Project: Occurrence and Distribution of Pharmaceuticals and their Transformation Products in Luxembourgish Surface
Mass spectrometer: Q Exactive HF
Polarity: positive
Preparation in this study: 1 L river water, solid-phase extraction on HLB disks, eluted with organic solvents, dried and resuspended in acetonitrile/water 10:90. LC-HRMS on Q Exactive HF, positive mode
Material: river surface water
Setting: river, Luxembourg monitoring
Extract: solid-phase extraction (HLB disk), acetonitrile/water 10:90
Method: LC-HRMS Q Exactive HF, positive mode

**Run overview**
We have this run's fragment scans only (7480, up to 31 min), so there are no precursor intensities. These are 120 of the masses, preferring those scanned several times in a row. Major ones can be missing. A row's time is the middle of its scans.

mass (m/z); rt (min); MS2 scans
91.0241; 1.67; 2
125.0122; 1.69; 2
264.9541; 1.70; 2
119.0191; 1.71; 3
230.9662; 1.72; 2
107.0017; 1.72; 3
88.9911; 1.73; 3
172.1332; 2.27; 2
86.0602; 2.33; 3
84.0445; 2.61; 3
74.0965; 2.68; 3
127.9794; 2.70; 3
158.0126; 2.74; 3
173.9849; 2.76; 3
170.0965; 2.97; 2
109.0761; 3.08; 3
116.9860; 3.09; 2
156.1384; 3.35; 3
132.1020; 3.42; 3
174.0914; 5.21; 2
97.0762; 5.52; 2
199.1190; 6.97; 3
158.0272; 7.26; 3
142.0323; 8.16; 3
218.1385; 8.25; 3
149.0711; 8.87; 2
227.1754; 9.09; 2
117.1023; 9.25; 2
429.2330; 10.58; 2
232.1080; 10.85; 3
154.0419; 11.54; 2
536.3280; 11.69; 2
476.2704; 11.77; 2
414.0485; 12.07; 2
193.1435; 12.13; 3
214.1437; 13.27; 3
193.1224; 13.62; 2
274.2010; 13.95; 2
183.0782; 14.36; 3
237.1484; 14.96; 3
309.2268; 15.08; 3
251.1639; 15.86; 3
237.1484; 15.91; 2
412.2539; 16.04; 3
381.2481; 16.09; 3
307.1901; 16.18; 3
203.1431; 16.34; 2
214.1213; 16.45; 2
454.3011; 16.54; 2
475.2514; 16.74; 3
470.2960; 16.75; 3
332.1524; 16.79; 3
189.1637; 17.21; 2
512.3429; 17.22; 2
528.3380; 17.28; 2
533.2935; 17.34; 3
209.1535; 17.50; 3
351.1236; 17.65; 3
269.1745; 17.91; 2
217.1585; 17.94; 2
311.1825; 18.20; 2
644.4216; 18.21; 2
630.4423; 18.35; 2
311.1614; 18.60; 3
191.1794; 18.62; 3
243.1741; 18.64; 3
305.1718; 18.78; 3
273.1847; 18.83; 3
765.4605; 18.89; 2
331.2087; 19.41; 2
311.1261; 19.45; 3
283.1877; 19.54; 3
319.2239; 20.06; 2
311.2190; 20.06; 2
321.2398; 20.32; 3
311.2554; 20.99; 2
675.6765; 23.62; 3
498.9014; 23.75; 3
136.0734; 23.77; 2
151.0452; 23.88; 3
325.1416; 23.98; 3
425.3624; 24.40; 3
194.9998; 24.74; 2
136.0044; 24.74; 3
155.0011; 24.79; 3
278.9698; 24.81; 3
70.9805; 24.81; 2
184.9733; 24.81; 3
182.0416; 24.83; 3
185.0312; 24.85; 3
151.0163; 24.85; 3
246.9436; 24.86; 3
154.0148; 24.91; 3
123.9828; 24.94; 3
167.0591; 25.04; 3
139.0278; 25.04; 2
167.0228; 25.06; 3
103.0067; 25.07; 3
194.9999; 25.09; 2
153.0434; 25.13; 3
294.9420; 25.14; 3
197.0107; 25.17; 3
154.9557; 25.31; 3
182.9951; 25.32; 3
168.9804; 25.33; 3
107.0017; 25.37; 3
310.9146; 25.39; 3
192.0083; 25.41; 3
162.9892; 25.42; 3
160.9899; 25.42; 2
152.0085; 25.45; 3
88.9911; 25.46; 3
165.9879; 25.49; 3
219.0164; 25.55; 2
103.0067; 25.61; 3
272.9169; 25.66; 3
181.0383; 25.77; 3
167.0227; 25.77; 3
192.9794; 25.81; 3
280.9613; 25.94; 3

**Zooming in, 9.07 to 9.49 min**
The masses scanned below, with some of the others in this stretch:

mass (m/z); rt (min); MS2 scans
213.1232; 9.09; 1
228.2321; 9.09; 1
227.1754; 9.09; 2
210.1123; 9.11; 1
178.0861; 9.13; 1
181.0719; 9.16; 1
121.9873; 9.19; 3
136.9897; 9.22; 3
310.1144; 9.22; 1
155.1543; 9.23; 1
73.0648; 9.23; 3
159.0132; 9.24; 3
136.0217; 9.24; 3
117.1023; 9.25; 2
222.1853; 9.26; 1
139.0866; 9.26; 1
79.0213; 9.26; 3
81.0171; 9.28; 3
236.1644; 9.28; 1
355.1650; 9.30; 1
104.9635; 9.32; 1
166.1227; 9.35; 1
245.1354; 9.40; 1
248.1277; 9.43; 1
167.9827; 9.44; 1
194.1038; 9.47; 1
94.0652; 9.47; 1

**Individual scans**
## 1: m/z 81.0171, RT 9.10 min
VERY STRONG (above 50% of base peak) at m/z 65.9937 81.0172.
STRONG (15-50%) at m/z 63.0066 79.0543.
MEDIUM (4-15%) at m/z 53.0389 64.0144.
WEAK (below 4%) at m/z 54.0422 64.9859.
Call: Mass differences fit H2O to 63.0066. No formula scored well. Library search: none.

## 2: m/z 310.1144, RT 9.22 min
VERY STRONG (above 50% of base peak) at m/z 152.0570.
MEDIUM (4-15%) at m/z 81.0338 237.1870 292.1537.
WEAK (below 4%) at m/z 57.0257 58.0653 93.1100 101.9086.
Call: The ion is C12H16N5O5+.
Assigned peaks:
  81.0338 C5H5O+
  152.0570 C5H6N5O+
Structure candidates for C12H15N5O5 [M+H]+, most likely first:
  3'-o-acetyl-2'-deoxyguanosine, CC(=O)OC1CC(n2cnc3c(=O)[nH]c(N)nc32)OC1CO: 0.11
  C=CC1(O)C(O)C(CO)OC1n1cnc2c(=O)[nH]c(N)nc21: 0.04
  CC(=O)Nc1nc2c(ncn2C2CC(O)C(CO)O2)c(=O)[nH]1: 0.03
  not listed: 0.82

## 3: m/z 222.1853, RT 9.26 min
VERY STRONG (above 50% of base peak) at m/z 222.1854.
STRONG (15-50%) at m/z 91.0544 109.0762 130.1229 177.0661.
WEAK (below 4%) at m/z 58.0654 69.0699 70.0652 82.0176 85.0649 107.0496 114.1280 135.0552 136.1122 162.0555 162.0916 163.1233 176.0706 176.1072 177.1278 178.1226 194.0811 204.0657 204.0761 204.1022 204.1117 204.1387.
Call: C14H24NO+; most likely C14H24NO as [M]+. No structure assigned.

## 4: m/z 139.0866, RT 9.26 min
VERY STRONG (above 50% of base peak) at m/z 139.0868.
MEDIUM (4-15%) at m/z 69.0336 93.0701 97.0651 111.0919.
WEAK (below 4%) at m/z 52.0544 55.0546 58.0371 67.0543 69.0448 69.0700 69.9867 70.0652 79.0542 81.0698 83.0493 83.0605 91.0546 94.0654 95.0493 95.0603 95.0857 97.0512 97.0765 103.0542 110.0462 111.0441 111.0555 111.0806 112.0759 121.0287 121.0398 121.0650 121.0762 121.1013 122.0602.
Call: C7H11N2O+; most likely C7H10N2O as [M+H]+. No structure assigned.
Assigned peaks:
  55.0546 C4H7+ loss of C3H4N2O
  67.0543 C5H7+ loss of C2H4N2O
  69.0336 C4H5O+ loss of C3H6N2
  69.0448 C3H5N2+ loss of C4H6O
  69.0700 C5H9+ loss of C2H2N2O
  70.0652 C4H8N+ loss of C3H3NO
  79.0542 C6H7+ loss of CH4N2O
  81.0698 C6H9+ loss of CH2N2O
  83.0493 C5H7O+ loss of C2H4N2
  83.0605 C4H7N2+ loss of C3H4O
  94.0654 C6H8N+ loss of CH3NO
  95.0493 C6H7O+ loss of CH4N2
  95.0603 C5H7N2+ loss of C2H4O
  97.0651 C6H9O+ loss of CH2N2
  97.0765 C5H9N2+ loss of C2H2O
  111.0555 C5H7N2O+ loss of C2H4
  111.0919 C6H11N2+ loss of CO
  112.0759 C6H10NO+ loss of HCN
  121.0762 C7H9N2+ loss of H2O
  122.0602 C7H8NO+ loss of NH3
  139.0868 precursor

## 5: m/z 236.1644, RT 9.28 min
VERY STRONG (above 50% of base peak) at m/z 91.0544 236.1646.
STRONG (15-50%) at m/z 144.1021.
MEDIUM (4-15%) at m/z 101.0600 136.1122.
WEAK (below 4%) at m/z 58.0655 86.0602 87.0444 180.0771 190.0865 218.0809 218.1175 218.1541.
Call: C14H22NO2+; most likely C14H22NO2 as [M]+. No structure assigned.
Assigned peaks:
  91.0544 C7H7+
  101.0600 C5H9O2+
  136.1122 C9H14N+
  144.1021 C7H14NO2+ loss of C7H8
  236.1646 precursor
Structure candidates for C14H22NO2 [M]+, most likely first:
  C[N+](C)(CCCCC(=O)O)Cc1ccccc1 (in silico): 0.17
  not listed: 0.83

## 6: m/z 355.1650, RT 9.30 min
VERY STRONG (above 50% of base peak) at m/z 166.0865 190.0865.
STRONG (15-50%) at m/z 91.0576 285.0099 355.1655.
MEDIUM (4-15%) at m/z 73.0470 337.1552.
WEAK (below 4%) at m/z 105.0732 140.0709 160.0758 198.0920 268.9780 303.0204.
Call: C20H23N2O4+; most likely C20H22N2O4 as [M+H]+. No structure assigned.
Assigned peaks:
  166.0865 C9H12NO2+
  190.0865 C11H12NO2+
  337.1552 C20H21N2O3+ loss of H2O
  355.1655 precursor
Structure candidates for C20H22N2O4 [M+H]+, most likely first:
  COc1ccc2c(c1)NC(=O)C21CCN2C(=O)C3=C(C)OCCC3CC21: 0.12
  not listed: 0.88

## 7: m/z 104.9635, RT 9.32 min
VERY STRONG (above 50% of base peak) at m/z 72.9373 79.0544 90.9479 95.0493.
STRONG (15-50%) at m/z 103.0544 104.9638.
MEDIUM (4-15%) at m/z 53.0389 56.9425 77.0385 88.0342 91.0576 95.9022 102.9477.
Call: Likely iron adduct ion: FeCH5O2+.

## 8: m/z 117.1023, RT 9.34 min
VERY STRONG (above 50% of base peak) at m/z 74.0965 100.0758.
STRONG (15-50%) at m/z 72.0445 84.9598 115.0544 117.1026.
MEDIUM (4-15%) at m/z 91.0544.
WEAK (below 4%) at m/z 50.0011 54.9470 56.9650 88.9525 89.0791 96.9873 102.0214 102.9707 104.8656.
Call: Tentatively 1,1-diethylurea, CCN(CC)C(N)=O or a related isomer (C5H12N2O, [M+H]+). Class: Organic carbonic acids and derivatives.
Assigned peaks:
  72.0445 C3H6NO+ loss of C2H7N
  74.0965 C4H12N+ loss of HNCO
  100.0758 C5H10NO+ loss of NH3
  117.1026 precursor
Structure candidates for C5H12N2O [M+H]+, most likely first:
  1,1-diethylurea, CCN(CC)C(N)=O: 0.41
  not listed: 0.59

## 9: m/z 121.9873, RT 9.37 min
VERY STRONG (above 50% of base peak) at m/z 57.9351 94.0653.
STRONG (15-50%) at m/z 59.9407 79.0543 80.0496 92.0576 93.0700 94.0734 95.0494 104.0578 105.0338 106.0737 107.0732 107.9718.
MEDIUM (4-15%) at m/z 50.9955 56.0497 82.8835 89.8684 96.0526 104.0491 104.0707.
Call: No formula scored well. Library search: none.

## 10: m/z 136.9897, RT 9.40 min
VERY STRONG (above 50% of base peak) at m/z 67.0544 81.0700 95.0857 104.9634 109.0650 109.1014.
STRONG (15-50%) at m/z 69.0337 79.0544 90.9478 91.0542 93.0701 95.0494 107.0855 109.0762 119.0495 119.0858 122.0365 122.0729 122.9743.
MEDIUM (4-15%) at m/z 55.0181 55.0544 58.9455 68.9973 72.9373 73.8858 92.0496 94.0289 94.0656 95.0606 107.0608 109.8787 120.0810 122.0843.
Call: Mass differences fit CH4O to 104.9634, C2H6O to 90.9478. Small ions: 55.0181 C3H3O+. No formula scored well. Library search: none.

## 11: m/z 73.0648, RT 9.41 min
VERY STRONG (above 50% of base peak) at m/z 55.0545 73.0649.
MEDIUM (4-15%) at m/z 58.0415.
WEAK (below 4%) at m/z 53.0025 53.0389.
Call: C4H9O+; most likely C4H8O as [M+H]+. No structure assigned. Class: Organooxygen compounds.
Assigned peaks:
  55.0545 C4H7+ loss of H2O
  73.0649 precursor
Structure candidates for C4H8O [M+H]+, most likely first:
  Butanone, CCC(C)=O: 0.47
  2-methylpropanal, CC(C)C=O: 0.11
  not listed: 0.42

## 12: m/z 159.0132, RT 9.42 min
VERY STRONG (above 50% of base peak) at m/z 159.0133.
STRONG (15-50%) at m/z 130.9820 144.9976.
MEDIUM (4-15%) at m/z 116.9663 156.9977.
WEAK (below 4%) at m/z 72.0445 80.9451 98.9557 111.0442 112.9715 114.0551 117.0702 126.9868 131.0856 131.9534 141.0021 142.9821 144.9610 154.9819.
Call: Mass differences fit C2H4 to 130.9820, C3H6 to 116.9663. No formula scored well. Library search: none.

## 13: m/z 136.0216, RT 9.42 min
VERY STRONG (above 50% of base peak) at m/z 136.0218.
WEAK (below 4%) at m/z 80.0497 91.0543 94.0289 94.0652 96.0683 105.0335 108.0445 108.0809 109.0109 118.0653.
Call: Tentative composition C7H6NS+.

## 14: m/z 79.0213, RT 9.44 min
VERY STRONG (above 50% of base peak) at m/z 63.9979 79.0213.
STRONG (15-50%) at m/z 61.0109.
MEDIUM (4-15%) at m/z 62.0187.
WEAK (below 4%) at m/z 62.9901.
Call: Best structure, with high confidence: Dimethyl sulfoxide, C[S+](C)[O-] (C2H6OS, [M+H]+).
Assigned peaks:
  61.0109 C2H5S+ loss of H2O
  79.0213 precursor
Structure candidates for C2H6OS [M+H]+, most likely first:
  Dimethyl sulfoxide, C[S+](C)[O-]: 0.90
  not listed: 0.10

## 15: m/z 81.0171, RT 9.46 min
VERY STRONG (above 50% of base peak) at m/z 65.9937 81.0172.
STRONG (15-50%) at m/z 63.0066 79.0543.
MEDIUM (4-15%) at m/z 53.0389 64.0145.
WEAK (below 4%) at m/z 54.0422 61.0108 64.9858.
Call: Mass differences fit H2O to 63.0066. No formula scored well. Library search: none.

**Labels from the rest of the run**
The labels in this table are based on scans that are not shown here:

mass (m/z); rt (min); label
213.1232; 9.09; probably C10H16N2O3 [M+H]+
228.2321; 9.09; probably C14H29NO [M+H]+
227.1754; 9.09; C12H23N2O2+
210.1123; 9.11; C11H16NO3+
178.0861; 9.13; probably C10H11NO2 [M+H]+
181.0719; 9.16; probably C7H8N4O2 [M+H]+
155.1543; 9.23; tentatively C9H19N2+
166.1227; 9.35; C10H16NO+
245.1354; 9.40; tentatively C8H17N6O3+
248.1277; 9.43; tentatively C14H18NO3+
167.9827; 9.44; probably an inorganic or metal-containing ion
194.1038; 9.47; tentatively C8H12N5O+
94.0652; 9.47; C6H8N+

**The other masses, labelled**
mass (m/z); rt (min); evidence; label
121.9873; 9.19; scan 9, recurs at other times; unknown (perhaps background, or a peak's tail)
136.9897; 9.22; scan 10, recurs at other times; unknown (perhaps background, or a peak's tail)
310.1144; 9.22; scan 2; C12H16N5O5+
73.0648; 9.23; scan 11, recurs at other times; probably C4H8O [M+H]+ (perhaps background, or a peak's tail)
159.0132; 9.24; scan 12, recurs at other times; unknown (perhaps background, or a peak's tail)
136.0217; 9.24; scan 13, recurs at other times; tentatively C7H6NS+ (perhaps background, or a peak's tail)
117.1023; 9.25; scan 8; tentatively 1,1-diethylurea or an isomer, C5H12N2O [M+H]+, usually a lab contaminant
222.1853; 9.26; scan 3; probably C14H24NO [M]+
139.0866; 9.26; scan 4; probably C7H10N2O [M+H]+
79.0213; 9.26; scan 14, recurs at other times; Dimethyl sulfoxide, C2H6OS [M+H]+, usually a lab contaminant (perhaps background, or a peak's tail)
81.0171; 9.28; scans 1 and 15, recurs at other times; unknown (perhaps background, or a peak's tail)
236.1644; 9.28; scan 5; probably C14H22NO2 [M]+
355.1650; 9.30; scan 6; probably C20H22N2O4 [M+H]+
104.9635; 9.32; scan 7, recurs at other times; probably an iron adduct ion (perhaps background, or a peak's tail)